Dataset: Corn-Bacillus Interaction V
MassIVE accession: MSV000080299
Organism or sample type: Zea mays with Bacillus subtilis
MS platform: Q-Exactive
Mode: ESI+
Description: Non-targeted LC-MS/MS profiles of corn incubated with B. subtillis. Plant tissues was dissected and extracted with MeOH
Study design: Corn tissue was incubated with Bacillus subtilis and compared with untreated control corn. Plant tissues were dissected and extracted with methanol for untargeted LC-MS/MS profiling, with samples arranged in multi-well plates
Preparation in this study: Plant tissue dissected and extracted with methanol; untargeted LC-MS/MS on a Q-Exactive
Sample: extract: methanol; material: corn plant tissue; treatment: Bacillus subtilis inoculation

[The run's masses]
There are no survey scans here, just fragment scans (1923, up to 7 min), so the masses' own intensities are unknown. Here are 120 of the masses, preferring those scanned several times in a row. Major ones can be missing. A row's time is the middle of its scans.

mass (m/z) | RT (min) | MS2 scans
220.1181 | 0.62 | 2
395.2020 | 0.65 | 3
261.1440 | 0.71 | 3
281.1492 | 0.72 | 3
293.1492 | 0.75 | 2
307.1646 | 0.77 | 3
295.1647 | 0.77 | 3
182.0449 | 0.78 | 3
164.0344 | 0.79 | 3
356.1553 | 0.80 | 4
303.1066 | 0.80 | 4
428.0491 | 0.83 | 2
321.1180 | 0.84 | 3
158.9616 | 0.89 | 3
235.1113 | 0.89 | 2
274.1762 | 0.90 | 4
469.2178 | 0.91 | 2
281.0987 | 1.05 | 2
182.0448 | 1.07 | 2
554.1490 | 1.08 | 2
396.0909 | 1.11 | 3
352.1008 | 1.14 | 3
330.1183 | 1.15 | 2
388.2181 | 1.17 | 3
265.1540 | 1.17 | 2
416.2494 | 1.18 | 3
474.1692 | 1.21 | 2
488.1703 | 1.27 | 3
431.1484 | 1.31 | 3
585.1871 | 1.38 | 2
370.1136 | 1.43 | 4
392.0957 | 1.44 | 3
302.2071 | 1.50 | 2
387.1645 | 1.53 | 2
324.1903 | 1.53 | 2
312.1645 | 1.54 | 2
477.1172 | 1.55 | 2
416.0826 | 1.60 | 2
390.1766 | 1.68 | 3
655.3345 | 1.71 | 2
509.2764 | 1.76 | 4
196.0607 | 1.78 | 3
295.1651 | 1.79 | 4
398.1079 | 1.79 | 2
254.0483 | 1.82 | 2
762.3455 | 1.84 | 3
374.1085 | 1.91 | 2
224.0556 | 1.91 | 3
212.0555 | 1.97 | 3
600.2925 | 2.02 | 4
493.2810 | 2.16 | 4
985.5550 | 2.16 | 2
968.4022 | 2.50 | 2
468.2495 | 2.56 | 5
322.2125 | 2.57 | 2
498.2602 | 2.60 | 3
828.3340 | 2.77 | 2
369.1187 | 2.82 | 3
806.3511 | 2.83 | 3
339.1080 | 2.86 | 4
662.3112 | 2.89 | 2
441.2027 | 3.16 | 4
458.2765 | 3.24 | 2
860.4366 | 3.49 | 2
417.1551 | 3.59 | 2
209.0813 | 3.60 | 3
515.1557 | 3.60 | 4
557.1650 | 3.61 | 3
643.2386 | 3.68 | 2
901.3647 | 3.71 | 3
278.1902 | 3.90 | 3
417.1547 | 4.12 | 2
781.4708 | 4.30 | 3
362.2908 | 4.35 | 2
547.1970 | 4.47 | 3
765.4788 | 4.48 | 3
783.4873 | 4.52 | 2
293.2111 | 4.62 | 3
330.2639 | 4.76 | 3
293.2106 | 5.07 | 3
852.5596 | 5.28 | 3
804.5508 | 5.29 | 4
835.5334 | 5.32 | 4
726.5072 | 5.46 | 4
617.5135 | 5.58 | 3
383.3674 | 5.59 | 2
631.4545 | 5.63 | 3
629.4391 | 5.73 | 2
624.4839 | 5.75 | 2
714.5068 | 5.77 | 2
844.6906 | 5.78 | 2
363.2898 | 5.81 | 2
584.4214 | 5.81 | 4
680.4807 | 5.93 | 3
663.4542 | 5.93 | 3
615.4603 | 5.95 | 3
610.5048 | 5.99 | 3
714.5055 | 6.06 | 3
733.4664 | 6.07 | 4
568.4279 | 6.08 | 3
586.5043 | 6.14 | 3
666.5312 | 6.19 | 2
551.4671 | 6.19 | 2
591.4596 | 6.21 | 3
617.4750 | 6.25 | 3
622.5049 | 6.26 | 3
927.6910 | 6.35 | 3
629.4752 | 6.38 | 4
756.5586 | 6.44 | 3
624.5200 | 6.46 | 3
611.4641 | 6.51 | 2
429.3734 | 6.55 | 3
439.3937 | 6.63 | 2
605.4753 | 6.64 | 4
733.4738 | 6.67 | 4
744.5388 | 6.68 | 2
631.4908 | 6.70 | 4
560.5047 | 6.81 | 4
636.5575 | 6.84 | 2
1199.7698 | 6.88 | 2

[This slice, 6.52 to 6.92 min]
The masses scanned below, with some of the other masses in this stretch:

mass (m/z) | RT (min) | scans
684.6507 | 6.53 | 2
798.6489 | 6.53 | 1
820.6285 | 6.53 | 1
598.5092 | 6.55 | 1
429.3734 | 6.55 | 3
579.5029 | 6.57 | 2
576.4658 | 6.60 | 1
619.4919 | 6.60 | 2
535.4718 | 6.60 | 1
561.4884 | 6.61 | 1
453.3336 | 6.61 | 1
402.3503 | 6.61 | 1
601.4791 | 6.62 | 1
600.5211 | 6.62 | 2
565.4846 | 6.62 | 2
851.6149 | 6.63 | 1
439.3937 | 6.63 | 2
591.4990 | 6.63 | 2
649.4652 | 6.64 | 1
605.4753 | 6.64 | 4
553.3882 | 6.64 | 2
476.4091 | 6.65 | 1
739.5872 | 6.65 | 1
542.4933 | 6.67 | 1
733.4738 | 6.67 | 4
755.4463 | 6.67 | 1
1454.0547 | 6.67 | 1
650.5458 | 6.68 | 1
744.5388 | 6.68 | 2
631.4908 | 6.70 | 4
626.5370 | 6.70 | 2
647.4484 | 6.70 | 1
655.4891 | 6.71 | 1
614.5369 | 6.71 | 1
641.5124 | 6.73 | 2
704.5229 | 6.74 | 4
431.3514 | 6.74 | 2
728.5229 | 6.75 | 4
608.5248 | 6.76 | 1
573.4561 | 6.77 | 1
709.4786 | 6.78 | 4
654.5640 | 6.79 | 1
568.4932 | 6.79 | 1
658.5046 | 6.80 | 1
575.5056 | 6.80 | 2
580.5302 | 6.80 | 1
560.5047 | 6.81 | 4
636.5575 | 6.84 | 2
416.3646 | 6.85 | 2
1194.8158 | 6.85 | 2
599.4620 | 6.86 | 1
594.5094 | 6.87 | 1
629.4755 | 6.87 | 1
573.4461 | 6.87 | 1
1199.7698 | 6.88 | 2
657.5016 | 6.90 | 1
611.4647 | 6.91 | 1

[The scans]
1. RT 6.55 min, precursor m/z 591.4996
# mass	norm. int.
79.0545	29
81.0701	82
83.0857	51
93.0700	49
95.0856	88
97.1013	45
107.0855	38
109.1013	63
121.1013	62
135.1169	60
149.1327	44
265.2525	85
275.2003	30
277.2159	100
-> Ranked ion formulas (unconfirmed): C37H67O5+, score 0.83. If right, neutral C37H66O5, [M+H]+. Assuming C37H67O5+: assigned ions: 277.2159 C18H29O2+, 275.2003 C18H27O2+, 265.2525 C18H33O+, 149.1327 C11H17+, 135.1169 C10H15+, 121.1013 C9H13+, 109.1013 C8H13+, 107.0855 C8H11+, 97.1013 C7H13+, 95.0856 C7H11+, 93.0700 C7H9+, 83.0857 C6H11+, 81.0701 C6H9+, 79.0545 C6H7+.

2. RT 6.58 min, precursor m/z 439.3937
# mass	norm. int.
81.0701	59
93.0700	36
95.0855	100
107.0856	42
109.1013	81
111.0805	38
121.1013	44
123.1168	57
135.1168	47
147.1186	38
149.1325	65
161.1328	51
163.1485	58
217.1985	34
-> Tentative composition C31H51O+.
Assigned peaks:
81.0701 C6H9+
93.0700 C7H9+
95.0855 C7H11+
107.0856 C8H11+
109.1013 C8H13+
111.0805 C7H11O+
121.1013 C9H13+
123.1168 C9H15+
135.1168 C10H15+
149.1325 C11H17+
161.1328 C12H17+
163.1485 C12H19+

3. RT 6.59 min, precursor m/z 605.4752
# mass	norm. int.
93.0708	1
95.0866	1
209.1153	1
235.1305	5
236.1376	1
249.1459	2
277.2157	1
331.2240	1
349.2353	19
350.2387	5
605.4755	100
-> Tentative composition C35H66NaO6+.
Assigned peaks:
209.1153 C10H18NaO3+
235.1305 C12H20NaO3+
249.1459 C13H22NaO3+
277.2157 C18H29O2+
331.2240 C19H32NaO3+
349.2353 C19H34NaO4+
605.4755 C35H66NaO6+ precursor

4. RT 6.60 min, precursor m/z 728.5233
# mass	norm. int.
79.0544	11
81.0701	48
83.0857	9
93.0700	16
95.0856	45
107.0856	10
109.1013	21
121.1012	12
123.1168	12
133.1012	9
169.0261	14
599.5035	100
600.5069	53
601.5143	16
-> Tentative composition C40H75NO8P+.
Assigned peaks:
79.0544 C6H7+
81.0701 C6H9+
83.0857 C6H11+
93.0700 C7H9+
95.0856 C7H11+
107.0856 C8H11+
109.1013 C8H13+
121.1012 C9H13+
123.1168 C9H15+
133.1012 C10H13+
169.0261 C4H10O5P+
599.5035 C39H67O4+

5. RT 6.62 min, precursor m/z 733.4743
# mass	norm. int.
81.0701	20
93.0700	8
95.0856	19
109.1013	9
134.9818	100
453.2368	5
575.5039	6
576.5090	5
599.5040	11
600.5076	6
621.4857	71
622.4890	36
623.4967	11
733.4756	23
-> [M+Na]+ of C40H71O8P; a weak lead is CCCCCC=CCC=CCCCCCCCC(=O)OCC(COP(=O)(O)OC)OC(=O)CCCCCCCC=CCC=CCCCCC or something close to it.
Assigned peaks:
81.0701 C6H9+
93.0700 C7H9+
95.0856 C7H11+
109.1013 C8H13+
134.9818 CH5NaO4P+
453.2368 C22H39NaO6P+
733.4756 C40H71NaO8P+ precursor

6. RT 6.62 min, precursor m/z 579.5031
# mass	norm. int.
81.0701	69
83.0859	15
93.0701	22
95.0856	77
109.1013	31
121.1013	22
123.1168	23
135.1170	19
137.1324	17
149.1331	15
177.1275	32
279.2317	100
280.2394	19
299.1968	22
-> Tentative composition C36H67O5+.
Assigned peaks:
81.0701 C6H9+
83.0859 C6H11+
93.0701 C7H9+
95.0856 C7H11+
109.1013 C8H13+
121.1013 C9H13+
123.1168 C9H15+
135.1170 C10H15+
137.1324 C10H17+
149.1331 C11H17+
177.1275 C12H17O+
279.2317 C18H31O2+

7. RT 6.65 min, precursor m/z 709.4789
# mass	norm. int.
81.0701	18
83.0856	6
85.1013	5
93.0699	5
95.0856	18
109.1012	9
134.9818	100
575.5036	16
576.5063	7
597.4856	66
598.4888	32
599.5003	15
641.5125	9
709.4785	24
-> Ion C38H71NaO8P+, likely [M+Na]+ of C38H71O8P; structure open.
Assigned peaks:
81.0701 C6H9+
83.0856 C6H11+
85.1013 C6H13+
93.0699 C7H9+
95.0856 C7H11+
109.1012 C8H13+
134.9818 CH5NaO4P+
599.5003 C37H68NaO4+
709.4785 C38H71NaO8P+ precursor

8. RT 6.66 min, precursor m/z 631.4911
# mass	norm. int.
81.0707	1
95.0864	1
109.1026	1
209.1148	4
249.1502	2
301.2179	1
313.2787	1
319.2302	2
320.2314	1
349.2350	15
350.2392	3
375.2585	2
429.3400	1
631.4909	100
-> Tentative composition C37H68NaO6+.
Assigned peaks:
81.0707 C6H9+
95.0864 C7H11+
209.1148 C10H18NaO3+
301.2179 C20H29O2+
349.2350 C19H34NaO4+
631.4909 C37H68NaO6+ precursor

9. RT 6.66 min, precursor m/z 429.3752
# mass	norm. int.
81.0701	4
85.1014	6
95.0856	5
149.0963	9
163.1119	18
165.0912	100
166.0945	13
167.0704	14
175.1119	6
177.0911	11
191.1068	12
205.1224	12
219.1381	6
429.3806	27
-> Ion C29H49O2+, likely [M+H]+ of C29H48O2; structure open.
Assigned peaks:
81.0701 C6H9+
85.1014 C6H13+
95.0856 C7H11+
149.0963 C10H13O+
163.1119 C11H15O+
165.0912 C10H13O2+
175.1119 C12H15O+
177.0911 C11H13O2+
191.1068 C12H15O2+
205.1224 C13H17O2+
219.1381 C14H19O2+

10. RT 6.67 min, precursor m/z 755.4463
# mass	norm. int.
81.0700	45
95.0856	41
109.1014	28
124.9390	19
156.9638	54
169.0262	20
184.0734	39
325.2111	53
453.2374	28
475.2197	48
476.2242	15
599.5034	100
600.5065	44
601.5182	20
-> By mass alone: 109.1014 C8H13+, 95.0856 C7H11+, 81.0700 C6H9+.

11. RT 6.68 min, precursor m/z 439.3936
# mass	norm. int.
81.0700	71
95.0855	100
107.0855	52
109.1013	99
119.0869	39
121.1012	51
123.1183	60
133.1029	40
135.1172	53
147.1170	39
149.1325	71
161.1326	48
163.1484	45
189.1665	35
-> Tentative composition C31H51O+.
Assigned peaks:
81.0700 C6H9+
95.0855 C7H11+
107.0855 C8H11+
109.1013 C8H13+
121.1012 C9H13+
135.1172 C10H15+
147.1170 C11H15+
149.1325 C11H17+
161.1326 C12H17+
163.1484 C12H19+

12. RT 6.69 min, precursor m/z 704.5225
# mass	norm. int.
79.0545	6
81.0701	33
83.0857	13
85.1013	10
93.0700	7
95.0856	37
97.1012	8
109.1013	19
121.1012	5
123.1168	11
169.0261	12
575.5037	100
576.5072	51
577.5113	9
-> Ion C38H75NO8P+, likely [M+NH4]+ of C38H71O8P; structure open.
Assigned peaks:
79.0545 C6H7+
81.0701 C6H9+
83.0857 C6H11+
85.1013 C6H13+
93.0700 C7H9+
95.0856 C7H11+
97.1012 C7H13+
109.1013 C8H13+
121.1012 C9H13+
123.1168 C9H15+
169.0261 C4H10O5P+
575.5037 C37H67O4+

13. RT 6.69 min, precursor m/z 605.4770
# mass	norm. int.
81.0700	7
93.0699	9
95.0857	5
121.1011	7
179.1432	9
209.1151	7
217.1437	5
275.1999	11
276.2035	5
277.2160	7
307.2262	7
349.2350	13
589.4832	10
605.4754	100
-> Tentative composition C35H66NaO6+. This scan alone may not settle the call.
Assigned peaks:
81.0700 C6H9+
93.0699 C7H9+
95.0857 C7H11+
121.1011 C9H13+
179.1432 C12H19O+
209.1151 C10H18NaO3+
217.1437 C11H21O4+
277.2160 C18H29O2+
349.2350 C19H34NaO4+
605.4754 C35H66NaO6+ precursor

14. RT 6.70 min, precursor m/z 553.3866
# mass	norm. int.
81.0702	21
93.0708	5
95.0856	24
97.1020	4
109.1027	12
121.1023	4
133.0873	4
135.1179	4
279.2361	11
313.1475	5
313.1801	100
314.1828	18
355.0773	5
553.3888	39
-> [M+Na]+ of C30H58O5S; a weak lead is CCCCCCCCCCCCOC(=O)CCSCCC(=O)OCCCCCCC(O)CCCCC or something close to it. Another ion of the same compound would help confirm this.
Assigned peaks:
81.0702 C6H9+
93.0708 C7H9+
95.0856 C7H11+
97.1020 C7H13+
135.1179 C10H15+
313.1801 C15H30NaO3S+
553.3888 C30H58NaO5S+ precursor

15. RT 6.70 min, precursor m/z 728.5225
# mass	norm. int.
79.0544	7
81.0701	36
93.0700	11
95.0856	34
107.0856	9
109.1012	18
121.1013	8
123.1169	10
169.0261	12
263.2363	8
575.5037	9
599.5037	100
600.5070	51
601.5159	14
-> [M+NH4]+ of C40H71O8P; probably CCCCCC=CCC=CCCCCCCCC(=O)OCC(COP(=O)(O)OC)OC(=O)CCCCCCCC=CCC=CCCCCC or a near isomer.
Assigned peaks:
79.0544 C6H7+
81.0701 C6H9+
93.0700 C7H9+
95.0856 C7H11+
107.0856 C8H11+
109.1012 C8H13+
121.1013 C9H13+
123.1169 C9H15+
169.0261 C4H10O5P+
263.2363 C18H31O+
575.5037 C37H67O4+
599.5037 C39H67O4+
601.5159 C39H69O4+

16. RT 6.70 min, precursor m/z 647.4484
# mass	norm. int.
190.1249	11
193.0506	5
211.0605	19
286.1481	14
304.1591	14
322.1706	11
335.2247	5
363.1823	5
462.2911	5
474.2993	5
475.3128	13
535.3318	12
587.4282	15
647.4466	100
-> Composition C36H64NaO8+; not identified further. This scan alone may not settle the call.

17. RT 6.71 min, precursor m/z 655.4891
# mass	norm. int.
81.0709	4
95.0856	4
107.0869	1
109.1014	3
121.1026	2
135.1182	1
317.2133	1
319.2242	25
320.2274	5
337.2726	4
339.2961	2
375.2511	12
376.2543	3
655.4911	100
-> Ion C39H68NaO6+, likely [M+Na]+ of C39H68O6; structure open. This scan alone may not settle the call.
Assigned peaks:
81.0709 C6H9+
95.0856 C7H11+
109.1014 C8H13+
319.2242 C18H32NaO3+
655.4911 C39H68NaO6+ precursor

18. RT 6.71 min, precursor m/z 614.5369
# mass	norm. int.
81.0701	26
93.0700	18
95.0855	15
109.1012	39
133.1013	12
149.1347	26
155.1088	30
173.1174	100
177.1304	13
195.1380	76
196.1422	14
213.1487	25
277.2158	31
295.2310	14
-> Ranked ion formulas (unconfirmed): C36H72NO6+, score 0.48. By mass alone: 133.1013 C10H13+, 109.1012 C8H13+, 95.0855 C7H11+, 93.0700 C7H9+, 81.0701 C6H9+.

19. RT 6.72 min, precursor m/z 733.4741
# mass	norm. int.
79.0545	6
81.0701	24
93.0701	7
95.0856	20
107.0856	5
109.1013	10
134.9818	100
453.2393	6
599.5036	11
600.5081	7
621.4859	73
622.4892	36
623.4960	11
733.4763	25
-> [M+Na]+ of C40H71O8P; a weak lead is CCCCCC=CCC=CCCCCCCCC(=O)OCC(COP(=O)(O)OC)OC(=O)CCCCCCCC=CCC=CCCCCC or something close to it. This scan alone may not settle the call.
Assigned peaks:
79.0545 C6H7+
81.0701 C6H9+
93.0701 C7H9+
95.0856 C7H11+
107.0856 C8H11+
109.1013 C8H13+
134.9818 CH5NaO4P+
733.4763 C40H71NaO8P+ precursor

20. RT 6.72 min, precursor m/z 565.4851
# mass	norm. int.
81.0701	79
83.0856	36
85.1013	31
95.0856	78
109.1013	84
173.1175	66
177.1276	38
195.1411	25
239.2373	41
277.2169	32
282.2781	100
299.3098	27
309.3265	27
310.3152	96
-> By mass alone: 109.1013 C8H13+, 95.0856 C7H11+, 85.1013 C6H13+, 83.0856 C6H11+, 81.0701 C6H9+.

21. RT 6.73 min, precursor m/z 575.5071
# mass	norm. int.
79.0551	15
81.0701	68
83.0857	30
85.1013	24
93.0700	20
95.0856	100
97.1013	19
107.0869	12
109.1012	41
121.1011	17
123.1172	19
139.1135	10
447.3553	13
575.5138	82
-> By mass alone: 123.1172 C9H15+, 121.1011 C9H13+, 109.1012 C8H13+, 97.1013 C7H13+, 95.0856 C7H11+, 93.0700 C7H9+, 85.1013 C6H13+, 83.0857 C6H11+, 81.0701 C6H9+, 79.0551 C6H7+.

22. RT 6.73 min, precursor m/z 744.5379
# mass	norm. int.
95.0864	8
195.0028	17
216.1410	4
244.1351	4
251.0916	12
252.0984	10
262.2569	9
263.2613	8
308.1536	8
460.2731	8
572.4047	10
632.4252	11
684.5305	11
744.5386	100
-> By mass alone: 95.0864 C7H11+.

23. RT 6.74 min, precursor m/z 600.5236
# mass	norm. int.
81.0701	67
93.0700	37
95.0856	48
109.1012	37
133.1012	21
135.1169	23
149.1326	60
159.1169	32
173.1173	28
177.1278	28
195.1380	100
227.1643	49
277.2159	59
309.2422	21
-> Tentative composition C35H70NO6+.
Assigned peaks:
81.0701 C6H9+
93.0700 C7H9+
95.0856 C7H11+
109.1012 C8H13+
133.1012 C10H13+
135.1169 C10H15+
149.1326 C11H17+
159.1169 C12H15+
173.1173 C9H17O3+
177.1278 C12H17O+
195.1380 C12H19O2+
227.1643 C13H23O3+
277.2159 C18H29O2+
309.2422 C19H33O3+

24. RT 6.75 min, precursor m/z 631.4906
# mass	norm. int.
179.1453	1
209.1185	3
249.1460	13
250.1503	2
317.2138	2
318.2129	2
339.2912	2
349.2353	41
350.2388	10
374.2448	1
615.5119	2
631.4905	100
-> Ion C37H68NaO6+, likely [M+Na]+ of C37H68O6; structure open.
Assigned peaks:
209.1185 C12H17O3+
249.1460 C13H22NaO3+
339.2912 C21H39O3+
349.2353 C19H34NaO4+
631.4905 C37H68NaO6+ precursor

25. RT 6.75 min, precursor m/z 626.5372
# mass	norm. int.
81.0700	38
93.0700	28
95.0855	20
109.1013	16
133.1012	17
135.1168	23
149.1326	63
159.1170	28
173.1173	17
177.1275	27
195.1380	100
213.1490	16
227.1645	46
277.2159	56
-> Appears at about the same time as scan 24, and together they fit one molecule, C37H68O6, as [M+Na]+ there and [M+NH4]+ here. The ion is then C37H72NO6+.
Assigned peaks:
81.0700 C6H9+
93.0700 C7H9+
95.0855 C7H11+
109.1013 C8H13+
133.1012 C10H13+
135.1168 C10H15+
149.1326 C11H17+
159.1170 C12H15+
173.1173 C9H17O3+
177.1275 C12H17O+
195.1380 C12H19O2+
213.1490 C12H21O3+
227.1645 C13H23O3+
277.2159 C18H29O2+

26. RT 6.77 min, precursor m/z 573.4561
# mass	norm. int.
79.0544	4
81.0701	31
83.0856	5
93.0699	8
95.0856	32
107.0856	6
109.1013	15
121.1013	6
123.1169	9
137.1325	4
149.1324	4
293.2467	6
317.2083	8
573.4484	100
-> By mass alone: 149.1324 C11H17+, 137.1325 C10H17+, 123.1169 C9H15+, 121.1013 C9H13+, 109.1013 C8H13+, 107.0856 C8H11+, 95.0856 C7H11+, 93.0699 C7H9+, 83.0856 C6H11+, 81.0701 C6H9+, 79.0544 C6H7+.

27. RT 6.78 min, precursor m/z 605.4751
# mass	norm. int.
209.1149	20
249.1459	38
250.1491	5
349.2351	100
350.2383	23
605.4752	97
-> Tentative composition C35H66NaO6+.
Assigned peaks:
209.1149 C10H18NaO3+
249.1459 C13H22NaO3+
349.2351 C19H34NaO4+
605.4752 C35H66NaO6+ precursor

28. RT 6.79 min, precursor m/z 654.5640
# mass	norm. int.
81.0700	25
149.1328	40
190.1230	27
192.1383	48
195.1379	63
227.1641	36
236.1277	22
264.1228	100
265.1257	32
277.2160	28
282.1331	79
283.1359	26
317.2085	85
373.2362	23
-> Tentative composition C39H76NO6+. This scan alone may not settle the call.

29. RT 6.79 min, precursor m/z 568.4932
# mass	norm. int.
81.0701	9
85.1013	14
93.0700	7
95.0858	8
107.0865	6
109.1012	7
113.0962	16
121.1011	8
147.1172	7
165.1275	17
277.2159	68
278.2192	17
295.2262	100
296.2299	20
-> Ion C34H66NO5+, likely [M+NH4]+ of C34H62O5; structure open.
Assigned peaks:
81.0701 C6H9+
85.1013 C6H13+
93.0700 C7H9+
95.0858 C7H11+
107.0865 C8H11+
109.1012 C8H13+
113.0962 C7H13O+
121.1011 C9H13+
147.1172 C11H15+
165.1275 C11H17O+
277.2159 C18H29O2+
295.2262 C18H31O3+

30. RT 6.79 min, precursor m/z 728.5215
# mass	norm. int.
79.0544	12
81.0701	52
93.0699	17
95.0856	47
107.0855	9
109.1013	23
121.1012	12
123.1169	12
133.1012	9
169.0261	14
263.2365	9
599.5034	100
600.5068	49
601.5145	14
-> [M+NH4]+ of C40H71O8P; probably CCCCCC=CCC=CCCCCCCCC(=O)OCC(COP(=O)(O)OC)OC(=O)CCCCCCCC=CCC=CCCCCC or a near isomer.
Assigned peaks:
79.0544 C6H7+
81.0701 C6H9+
93.0699 C7H9+
95.0856 C7H11+
107.0855 C8H11+
109.1013 C8H13+
121.1012 C9H13+
123.1169 C9H15+
133.1012 C10H13+
169.0261 C4H10O5P+
263.2365 C18H31O+
599.5034 C39H67O4+

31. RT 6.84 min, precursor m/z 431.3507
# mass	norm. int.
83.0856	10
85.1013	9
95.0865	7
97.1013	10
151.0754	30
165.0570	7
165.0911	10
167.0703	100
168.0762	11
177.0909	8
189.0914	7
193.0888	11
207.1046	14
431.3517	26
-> Ion C28H47O3+, likely [M+H]+ of C28H46O3; structure open.
Possible structures for C28H46O3 [M+H]+ (probability):
CC(=CCC1=C(O)C(C)=C(C)C(=O)C1=O)CCCC(C)CCCC(C)CCCC(C)C 25%
CC1=C(C)C2=C(CCC(C)(CCCC(C)CCCC(C)CCCC(C)C)O2)C(=O)C1=O 19%
2-hexadecyl-2,7,8-trimethyl-3,4-dihydrochromene-5,6-dione, CCCCCCCCCCCCCCCCC1(C)CCC2=C(O1)C(C)=C(C)C(=O)C2=O 3%
something else 53%
Assigned peaks:
83.0856 C6H11+
85.1013 C6H13+
95.0865 C7H11+
97.1013 C7H13+
151.0754 C9H11O2+
165.0911 C10H13O2+
167.0703 C9H11O3+
177.0909 C11H13O2+
189.0914 C12H13O2+
431.3517 C28H47O3+ precursor

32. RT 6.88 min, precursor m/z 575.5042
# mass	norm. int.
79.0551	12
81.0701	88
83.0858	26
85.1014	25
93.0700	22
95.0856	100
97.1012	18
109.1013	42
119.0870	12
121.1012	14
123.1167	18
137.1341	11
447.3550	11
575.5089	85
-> By mass alone: 123.1167 C9H15+, 121.1012 C9H13+, 109.1013 C8H13+, 97.1012 C7H13+, 95.0856 C7H11+, 93.0700 C7H9+, 85.1014 C6H13+, 83.0858 C6H11+, 81.0701 C6H9+, 79.0551 C6H7+.

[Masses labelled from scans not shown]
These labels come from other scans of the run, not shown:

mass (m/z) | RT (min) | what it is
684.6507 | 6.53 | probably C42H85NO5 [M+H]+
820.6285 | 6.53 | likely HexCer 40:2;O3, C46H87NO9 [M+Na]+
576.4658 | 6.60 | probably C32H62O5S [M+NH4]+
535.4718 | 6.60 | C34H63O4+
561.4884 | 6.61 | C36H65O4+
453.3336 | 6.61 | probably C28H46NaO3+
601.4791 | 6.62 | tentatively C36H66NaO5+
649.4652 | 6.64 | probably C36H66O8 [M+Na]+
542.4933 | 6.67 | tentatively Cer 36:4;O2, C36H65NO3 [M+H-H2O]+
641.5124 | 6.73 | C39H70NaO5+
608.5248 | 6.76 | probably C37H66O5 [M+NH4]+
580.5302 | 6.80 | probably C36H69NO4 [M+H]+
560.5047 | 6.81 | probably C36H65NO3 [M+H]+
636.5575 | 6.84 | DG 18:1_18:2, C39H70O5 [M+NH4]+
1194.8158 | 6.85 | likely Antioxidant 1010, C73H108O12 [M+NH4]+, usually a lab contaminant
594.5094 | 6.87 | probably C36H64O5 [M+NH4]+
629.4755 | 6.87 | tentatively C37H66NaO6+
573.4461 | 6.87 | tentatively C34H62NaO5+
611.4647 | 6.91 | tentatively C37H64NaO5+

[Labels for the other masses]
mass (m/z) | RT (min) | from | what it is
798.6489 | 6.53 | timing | probably [M+H]+ of the molecule that gives 820.6285 (likely HexCer 40:2;O3)
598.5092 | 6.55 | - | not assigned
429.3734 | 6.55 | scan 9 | probably C29H48O2 [M+H]+
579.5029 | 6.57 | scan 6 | tentatively C36H67O5+
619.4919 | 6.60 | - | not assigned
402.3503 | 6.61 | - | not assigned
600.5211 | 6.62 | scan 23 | tentatively C35H70NO6+
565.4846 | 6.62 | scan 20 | not assigned
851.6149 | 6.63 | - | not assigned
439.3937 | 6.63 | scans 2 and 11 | tentatively C31H51O+
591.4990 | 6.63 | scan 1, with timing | probably [M+H-H2O]+ of the molecule that gives 626.5370 (C37H68O6)
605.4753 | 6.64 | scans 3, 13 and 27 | tentatively C35H66NaO6+
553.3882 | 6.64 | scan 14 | tentatively CCCCCCCCCCCCOC(=O)CCSCCC(=O)OCCCCCCC(O)CCCCC or an isomer, C30H58O5S [M+Na]+, usually a lab contaminant
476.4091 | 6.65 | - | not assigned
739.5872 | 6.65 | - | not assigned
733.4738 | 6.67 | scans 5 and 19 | tentatively CCCCCC=CCC=CCCCCCCCC(=O)OCC(COP(=O)(O)OC)OC(=O)CCCCCCCC=CCC=CCCCCC or an isomer, C40H71O8P [M+Na]+
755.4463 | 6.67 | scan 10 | not assigned
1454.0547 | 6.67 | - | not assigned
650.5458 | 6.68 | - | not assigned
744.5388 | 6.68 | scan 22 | not assigned
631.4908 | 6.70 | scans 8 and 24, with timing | probably [M+Na]+ of the molecule that gives 626.5370 (C37H68O6)
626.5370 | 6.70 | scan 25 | probably C37H68O6 [M+NH4]+
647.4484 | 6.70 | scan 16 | probably C36H64NaO8+
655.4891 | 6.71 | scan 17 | probably C39H68O6 [M+Na]+
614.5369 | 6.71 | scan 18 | not assigned
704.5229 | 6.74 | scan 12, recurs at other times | probably C38H71O8P [M+NH4]+ (perhaps background, or a peak's tail)
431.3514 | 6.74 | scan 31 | probably C28H46O3 [M+H]+
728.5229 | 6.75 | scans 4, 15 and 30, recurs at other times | likely CCCCCC=CCC=CCCCCCCCC(=O)OCC(COP(=O)(O)OC)OC(=O)CCCCCCCC=CCC=CCCCCC or an isomer, C40H71O8P [M+NH4]+ (perhaps background, or a peak's tail)
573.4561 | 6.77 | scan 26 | not assigned
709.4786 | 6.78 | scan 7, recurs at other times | probably C38H71O8P [M+Na]+ (perhaps background, or a peak's tail)
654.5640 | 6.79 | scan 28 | tentatively C39H76NO6+
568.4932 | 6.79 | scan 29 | probably C34H62O5 [M+NH4]+
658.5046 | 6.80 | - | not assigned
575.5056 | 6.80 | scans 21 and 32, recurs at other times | not assigned (perhaps background, or a peak's tail)
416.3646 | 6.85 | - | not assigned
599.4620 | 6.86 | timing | probably [M+Na]+ of the molecule that gives 594.5094 (C36H64O5)
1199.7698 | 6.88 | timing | probably [M+Na]+ of the molecule that gives 1194.8158 (likely Antioxidant 1010), usually a lab contaminant
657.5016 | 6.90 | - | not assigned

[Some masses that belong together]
- At 6.53 min, 2 masses probably come from one molecule, likely HexCer 40:2;O3 (C46H87NO9): 820.6285 [M+Na]+ and 798.6489 [M+H]+.
- At 6.70 min, 3 masses probably come from one molecule, C37H68O6: 626.5370 [M+NH4]+, 631.4908 [M+Na]+ and 591.4990 [M+H-H2O]+.
- At 6.85 min, 2 masses probably come from one molecule, likely Antioxidant 1010 (C73H108O12), usually a lab contaminant: 1194.8158 [M+NH4]+ and 1199.7698 [M+Na]+.
- At 6.87 min, 2 masses probably come from one molecule, C36H64O5: 594.5094 [M+NH4]+ and 599.4620 [M+Na]+.